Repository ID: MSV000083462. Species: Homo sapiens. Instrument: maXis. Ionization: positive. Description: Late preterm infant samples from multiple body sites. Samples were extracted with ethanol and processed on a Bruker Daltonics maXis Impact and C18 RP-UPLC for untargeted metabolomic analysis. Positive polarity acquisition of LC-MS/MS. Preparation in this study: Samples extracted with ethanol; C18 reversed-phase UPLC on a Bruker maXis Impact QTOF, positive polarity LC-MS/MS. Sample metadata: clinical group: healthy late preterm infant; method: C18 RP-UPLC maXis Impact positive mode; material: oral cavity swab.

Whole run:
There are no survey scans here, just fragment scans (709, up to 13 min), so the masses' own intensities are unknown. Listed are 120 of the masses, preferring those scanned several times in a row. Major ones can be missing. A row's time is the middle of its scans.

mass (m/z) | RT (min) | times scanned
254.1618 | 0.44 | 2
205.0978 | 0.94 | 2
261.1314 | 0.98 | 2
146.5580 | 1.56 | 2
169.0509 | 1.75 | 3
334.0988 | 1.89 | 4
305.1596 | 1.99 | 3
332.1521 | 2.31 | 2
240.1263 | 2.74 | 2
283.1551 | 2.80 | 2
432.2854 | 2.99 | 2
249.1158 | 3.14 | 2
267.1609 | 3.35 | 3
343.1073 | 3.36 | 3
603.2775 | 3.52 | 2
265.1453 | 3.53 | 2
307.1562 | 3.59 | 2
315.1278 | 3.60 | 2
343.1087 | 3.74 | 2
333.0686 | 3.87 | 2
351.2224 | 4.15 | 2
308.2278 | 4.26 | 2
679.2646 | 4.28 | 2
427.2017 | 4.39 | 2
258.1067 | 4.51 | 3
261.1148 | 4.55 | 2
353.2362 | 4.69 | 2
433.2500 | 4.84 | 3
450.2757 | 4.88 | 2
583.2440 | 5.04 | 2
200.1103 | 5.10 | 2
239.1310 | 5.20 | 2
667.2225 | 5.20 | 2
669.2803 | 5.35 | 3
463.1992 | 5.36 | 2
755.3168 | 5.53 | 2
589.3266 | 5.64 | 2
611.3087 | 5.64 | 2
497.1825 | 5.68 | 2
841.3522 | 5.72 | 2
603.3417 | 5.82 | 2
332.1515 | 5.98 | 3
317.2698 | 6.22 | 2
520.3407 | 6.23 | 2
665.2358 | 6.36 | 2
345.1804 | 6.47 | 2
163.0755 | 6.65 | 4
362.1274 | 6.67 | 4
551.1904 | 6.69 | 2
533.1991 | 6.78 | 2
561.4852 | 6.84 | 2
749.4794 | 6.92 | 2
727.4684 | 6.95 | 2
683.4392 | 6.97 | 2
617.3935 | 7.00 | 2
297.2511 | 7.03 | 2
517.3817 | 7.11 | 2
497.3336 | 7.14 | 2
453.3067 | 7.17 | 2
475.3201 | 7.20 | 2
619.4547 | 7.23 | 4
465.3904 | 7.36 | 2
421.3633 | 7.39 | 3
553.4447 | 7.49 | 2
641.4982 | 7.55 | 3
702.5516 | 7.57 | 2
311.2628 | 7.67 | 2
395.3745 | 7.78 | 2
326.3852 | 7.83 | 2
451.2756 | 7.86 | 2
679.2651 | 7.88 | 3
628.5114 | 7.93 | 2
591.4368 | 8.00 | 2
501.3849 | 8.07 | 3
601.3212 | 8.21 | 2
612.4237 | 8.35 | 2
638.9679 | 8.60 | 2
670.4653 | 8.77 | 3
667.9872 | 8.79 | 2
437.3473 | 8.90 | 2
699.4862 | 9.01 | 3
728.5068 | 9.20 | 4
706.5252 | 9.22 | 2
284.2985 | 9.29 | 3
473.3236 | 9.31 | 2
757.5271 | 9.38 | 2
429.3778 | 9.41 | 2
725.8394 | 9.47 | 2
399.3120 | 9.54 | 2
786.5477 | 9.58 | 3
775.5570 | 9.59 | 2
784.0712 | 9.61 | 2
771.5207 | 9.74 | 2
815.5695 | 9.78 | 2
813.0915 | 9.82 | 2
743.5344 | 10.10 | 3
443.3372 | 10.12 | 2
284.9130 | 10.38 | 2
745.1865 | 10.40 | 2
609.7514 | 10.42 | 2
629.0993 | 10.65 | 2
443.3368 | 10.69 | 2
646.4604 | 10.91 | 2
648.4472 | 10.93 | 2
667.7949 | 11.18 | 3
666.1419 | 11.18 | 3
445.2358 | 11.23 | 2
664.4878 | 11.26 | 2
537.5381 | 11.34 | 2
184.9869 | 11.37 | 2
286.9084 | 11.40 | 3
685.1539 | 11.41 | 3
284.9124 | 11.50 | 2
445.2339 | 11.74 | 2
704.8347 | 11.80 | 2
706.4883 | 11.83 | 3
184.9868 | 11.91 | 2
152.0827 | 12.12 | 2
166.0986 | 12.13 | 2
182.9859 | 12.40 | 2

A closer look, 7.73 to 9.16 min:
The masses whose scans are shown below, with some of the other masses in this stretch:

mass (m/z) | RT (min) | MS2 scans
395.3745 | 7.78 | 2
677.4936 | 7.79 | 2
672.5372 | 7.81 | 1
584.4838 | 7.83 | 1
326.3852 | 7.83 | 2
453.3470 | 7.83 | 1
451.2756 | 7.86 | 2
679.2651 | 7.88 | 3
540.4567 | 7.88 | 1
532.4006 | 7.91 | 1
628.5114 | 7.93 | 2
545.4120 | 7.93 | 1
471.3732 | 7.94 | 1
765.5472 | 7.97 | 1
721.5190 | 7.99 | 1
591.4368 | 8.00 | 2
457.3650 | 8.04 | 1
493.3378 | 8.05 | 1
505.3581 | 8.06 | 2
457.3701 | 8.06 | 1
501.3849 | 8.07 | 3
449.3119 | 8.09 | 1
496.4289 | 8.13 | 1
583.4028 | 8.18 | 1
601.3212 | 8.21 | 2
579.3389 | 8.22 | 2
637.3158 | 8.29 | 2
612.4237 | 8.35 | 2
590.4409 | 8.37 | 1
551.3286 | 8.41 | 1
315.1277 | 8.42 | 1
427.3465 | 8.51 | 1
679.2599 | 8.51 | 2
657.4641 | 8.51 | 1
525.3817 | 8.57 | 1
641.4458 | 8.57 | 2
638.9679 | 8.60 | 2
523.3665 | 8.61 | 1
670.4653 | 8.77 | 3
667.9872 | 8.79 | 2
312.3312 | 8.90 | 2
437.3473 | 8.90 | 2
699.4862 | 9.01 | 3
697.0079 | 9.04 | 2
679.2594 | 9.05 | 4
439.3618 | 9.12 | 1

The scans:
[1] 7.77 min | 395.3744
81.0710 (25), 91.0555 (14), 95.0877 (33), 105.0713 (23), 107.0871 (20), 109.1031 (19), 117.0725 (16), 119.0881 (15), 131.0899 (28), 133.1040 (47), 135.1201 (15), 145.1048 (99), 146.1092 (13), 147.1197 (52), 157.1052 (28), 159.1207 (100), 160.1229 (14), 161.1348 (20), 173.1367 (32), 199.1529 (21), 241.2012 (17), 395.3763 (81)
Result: By mass alone: 109.1031 C8H13+, 107.0871 C8H11+, 81.0710 C6H9+. Formula: undetermined. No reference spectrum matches.

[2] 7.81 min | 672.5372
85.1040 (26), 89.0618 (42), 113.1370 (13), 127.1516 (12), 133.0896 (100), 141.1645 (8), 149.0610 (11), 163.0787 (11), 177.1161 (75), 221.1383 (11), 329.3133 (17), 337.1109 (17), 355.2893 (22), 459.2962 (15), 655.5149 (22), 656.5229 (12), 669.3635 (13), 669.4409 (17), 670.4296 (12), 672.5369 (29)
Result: Mass differences fit NH3 to 655.5149. By mass alone: 141.1645 C10H21+. Formula: undetermined. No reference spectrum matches.

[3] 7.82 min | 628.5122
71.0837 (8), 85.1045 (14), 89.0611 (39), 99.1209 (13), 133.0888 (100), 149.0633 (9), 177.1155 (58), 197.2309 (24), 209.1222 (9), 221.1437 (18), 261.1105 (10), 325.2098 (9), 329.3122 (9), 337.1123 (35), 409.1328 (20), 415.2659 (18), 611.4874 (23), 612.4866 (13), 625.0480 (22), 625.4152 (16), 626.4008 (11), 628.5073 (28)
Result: Mass differences fit NH3 to 611.4874. By mass alone: 89.0611 C4H9O2+. Often a marker: 89.0611 (polyethylene glycol unit); isomers are possible. Formula: undetermined. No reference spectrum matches.

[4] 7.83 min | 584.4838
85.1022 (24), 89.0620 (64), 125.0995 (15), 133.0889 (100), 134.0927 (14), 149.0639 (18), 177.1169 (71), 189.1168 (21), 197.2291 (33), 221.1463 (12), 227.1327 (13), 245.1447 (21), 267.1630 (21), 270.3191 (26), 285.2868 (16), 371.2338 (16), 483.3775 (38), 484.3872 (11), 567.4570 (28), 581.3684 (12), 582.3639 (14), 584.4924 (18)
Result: Mass differences fit NH3 to 567.4570. By mass alone: 85.1022 C6H13+. Formula: undetermined. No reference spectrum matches.

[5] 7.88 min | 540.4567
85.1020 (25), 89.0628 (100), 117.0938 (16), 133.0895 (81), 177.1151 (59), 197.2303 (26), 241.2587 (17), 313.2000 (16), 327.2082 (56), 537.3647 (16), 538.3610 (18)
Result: Tentative composition C32H62NO5+. This scan alone may not settle the call. Much of the strong signal is not assigned to this ion.

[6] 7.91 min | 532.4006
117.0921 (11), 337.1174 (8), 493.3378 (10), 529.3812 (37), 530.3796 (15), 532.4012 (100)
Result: Tentative formulas, best first: C32H54NO5+, score 0.19. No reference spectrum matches.

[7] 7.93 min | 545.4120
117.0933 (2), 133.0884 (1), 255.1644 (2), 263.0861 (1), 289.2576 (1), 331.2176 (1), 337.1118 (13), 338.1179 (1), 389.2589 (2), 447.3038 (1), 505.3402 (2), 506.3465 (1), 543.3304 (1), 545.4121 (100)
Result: Tentative composition C32H58NaO5+. Another ion of the same compound would help confirm this.

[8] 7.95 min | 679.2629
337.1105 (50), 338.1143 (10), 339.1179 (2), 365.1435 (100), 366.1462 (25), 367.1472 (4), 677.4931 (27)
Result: Tentative formulas, best first: C33H43O15+, score 0.20. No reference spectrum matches.

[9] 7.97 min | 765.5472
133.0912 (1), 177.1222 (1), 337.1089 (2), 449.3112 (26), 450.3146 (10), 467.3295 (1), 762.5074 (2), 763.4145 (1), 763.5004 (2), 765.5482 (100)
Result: Tentative composition C42H79NaO8P+. Another ion of the same compound would help confirm this.

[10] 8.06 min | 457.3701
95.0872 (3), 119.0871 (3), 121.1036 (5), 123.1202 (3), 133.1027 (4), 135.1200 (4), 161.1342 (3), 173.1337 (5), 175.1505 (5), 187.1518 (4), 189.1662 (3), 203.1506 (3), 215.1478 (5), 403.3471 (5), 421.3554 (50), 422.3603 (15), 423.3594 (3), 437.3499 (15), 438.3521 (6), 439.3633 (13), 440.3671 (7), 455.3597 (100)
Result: Mass differences fit H2O to 439.3633. Tentative formulas, best first: C27H53O3S+, score 0.13. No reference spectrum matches.

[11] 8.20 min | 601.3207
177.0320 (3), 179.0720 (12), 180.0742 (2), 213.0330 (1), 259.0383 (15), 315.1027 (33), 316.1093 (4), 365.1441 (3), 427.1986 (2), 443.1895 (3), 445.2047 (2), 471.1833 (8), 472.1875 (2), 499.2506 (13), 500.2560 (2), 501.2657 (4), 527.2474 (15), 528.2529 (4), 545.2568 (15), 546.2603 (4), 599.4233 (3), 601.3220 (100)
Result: Mass differences fit C4H8 to 545.2568. Tentative formulas, best first: C28H50NaO12+, score 0.13. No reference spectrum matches.

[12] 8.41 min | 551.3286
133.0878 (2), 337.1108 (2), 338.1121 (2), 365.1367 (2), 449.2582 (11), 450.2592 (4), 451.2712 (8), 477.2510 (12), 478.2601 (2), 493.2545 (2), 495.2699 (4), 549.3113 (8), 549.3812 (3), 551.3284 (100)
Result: Likely formula C33H43FN2O4 ([M+H]+, ion C33H44FN2O4+). This scan alone may not settle the call. Confidence 0.71.
Annotated peaks:
- 477.2510 = C29H34FN2O3+ loss of C4H10O
- 493.2545 = C29H34FN2O4+ loss of C4H10
- 495.2699 = C29H36FN2O4+ loss of C4H8
- 551.3284 = C33H44FN2O4+ precursor
Chance of each structure for C33H43FN2O4 [M+H]+:
- Cc1nc2c(cc(C3CCC(C)(C)CC3)n2C)c(-c2cc(F)c3c(c2C)CCCO3)c1C(OC(C)(C)C)C(=O)O (0.27)
- something else (0.73)

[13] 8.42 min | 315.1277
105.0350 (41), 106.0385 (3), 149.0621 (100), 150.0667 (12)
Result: Tentative composition C18H19O5+. Much of the strong signal is not assigned to this ion.

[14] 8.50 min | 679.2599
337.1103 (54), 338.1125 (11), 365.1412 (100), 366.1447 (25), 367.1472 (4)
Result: Tentative formulas, best first: C33H43O15+, score 0.41. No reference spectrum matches.

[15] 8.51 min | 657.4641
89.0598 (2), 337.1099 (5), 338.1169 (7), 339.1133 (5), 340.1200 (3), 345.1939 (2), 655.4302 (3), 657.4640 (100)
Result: Tentative composition C34H66NaO10+. This scan alone may not settle the call.

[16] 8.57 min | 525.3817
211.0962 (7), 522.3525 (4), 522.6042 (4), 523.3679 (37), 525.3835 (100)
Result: Tentative composition C28H54NaO7+. This scan alone may not settle the call.

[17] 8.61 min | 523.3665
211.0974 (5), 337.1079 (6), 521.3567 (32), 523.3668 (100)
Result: Tentative composition C28H52NaO7+. This scan alone may not settle the call.

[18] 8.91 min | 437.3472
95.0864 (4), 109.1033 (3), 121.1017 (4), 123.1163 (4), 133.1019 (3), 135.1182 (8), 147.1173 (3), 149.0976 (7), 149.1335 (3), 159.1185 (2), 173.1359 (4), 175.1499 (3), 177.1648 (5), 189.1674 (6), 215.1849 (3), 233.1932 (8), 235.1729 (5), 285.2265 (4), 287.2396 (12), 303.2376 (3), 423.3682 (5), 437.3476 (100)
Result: The ion is C30H45O2+. This scan alone may not settle the call. Confidence 0.94.
Annotated peaks:
- 95.0864 = C7H11+
- 109.1033 = C8H13+
- 121.1017 = C9H13+
- 123.1163 = C9H15+
- 133.1019 = C10H13+
- 135.1182 = C10H15+
- 147.1173 = C11H15+
- 149.0976 = C10H13O+
- 149.1335 = C11H17+
- 159.1185 = C12H15+
- 175.1499 = C13H19+
- 177.1648 = C13H21+
- 287.2396 = C20H31O+ loss of C10H14O
Chance of each structure for C30H44O2 [M+H]+:
- CC1CCC2(C)CCC3(C)C(=CC(=O)C4C5(C)C=CC(=O)C(C)(C)C5CCC43C)C2C1C (in silico) (0.09)
- CC1(C)CCC2(C)CCC3(C)C(=CC(=O)C4C5(C)C=CC(=O)C(C)(C)C5CCC43C)C2C1 (in silico) (0.08)
- something else (0.83)

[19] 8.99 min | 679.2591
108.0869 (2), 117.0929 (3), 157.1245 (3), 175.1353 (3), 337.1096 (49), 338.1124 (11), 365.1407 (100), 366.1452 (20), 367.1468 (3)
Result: Tentative formulas, best first: C33H43O15+, score 0.54. If right, neutral C33H42O15, [M+H]+. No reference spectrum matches.

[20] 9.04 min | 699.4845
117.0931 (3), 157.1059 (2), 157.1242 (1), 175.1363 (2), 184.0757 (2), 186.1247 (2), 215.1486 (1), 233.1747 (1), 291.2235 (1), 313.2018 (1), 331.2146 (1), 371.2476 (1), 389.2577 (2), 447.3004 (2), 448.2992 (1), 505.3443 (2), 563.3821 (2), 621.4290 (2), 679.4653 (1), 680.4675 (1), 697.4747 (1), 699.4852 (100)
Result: By mass alone: 157.1242 C9H17O2+, 117.0931 C6H13O2+. Formula: undetermined. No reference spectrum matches.

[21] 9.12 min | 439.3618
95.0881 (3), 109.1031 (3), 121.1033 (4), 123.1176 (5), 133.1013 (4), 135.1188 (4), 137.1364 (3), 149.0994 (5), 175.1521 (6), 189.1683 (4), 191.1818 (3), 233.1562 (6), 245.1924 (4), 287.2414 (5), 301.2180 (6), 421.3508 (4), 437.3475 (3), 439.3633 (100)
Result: The ion is C30H47O2+. This scan alone may not settle the call. Confidence 0.96.
Annotated peaks:
- 109.1031 = C8H13+
- 121.1033 = C9H13+
- 123.1176 = C9H15+
- 133.1013 = C10H13+
- 135.1188 = C10H15+
- 191.1818 = C14H23+
- 233.1562 = C15H21O2+
- 245.1924 = C17H25O+ loss of C13H22O
- 301.2180 = C20H29O2+ loss of C10H18
- 421.3508 = C30H45O+ loss of H2O

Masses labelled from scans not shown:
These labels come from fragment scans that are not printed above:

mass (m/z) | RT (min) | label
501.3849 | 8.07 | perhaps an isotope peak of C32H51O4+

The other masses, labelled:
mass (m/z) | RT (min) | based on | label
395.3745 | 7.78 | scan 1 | unknown
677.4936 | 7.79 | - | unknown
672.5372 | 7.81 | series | probably a PEG-type polymer or detergent, one of a series with steps of C2H4O
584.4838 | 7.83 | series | probably a PEG-type polymer or detergent, one of a series with steps of C2H4O
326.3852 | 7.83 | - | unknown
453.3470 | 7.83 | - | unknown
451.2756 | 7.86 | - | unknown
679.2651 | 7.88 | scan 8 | unknown
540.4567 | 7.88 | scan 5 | tentatively C32H62NO5+ (the spectrum may be mixed), in a PEG-type series, so probably a contaminant
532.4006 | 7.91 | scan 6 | unknown
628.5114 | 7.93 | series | probably a PEG-type polymer or detergent, one of a series with steps of C2H4O
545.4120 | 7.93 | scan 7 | tentatively C32H58NaO5+
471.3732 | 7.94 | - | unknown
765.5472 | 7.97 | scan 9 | tentatively C42H79NaO8P+
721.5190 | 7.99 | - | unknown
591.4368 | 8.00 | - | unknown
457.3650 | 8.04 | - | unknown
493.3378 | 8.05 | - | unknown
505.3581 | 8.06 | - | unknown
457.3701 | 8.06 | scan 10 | unknown
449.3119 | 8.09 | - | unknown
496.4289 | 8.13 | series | probably a PEG-type polymer or detergent, one of a series with steps of C2H4O
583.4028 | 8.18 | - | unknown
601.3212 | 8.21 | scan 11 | unknown
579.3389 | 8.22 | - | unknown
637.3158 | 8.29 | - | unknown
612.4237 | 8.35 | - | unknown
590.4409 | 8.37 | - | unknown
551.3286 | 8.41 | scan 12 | probably C33H43FN2O4 [M+H]+
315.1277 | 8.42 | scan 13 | tentatively C18H19O5+ (the spectrum may be mixed)
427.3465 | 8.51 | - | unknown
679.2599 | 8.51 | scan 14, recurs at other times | unknown (perhaps background, or a peak's tail)
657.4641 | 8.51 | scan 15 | tentatively C34H66NaO10+
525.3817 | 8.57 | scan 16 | tentatively C28H54NaO7+
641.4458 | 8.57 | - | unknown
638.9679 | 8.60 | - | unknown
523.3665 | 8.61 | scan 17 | tentatively C28H52NaO7+
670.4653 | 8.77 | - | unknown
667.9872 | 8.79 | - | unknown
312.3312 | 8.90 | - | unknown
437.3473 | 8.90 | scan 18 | probably C30H45O2+
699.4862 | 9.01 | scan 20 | unknown
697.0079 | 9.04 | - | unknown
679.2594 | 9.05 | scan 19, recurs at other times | unknown (perhaps background, or a peak's tail)
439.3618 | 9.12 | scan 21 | probably C30H47O2+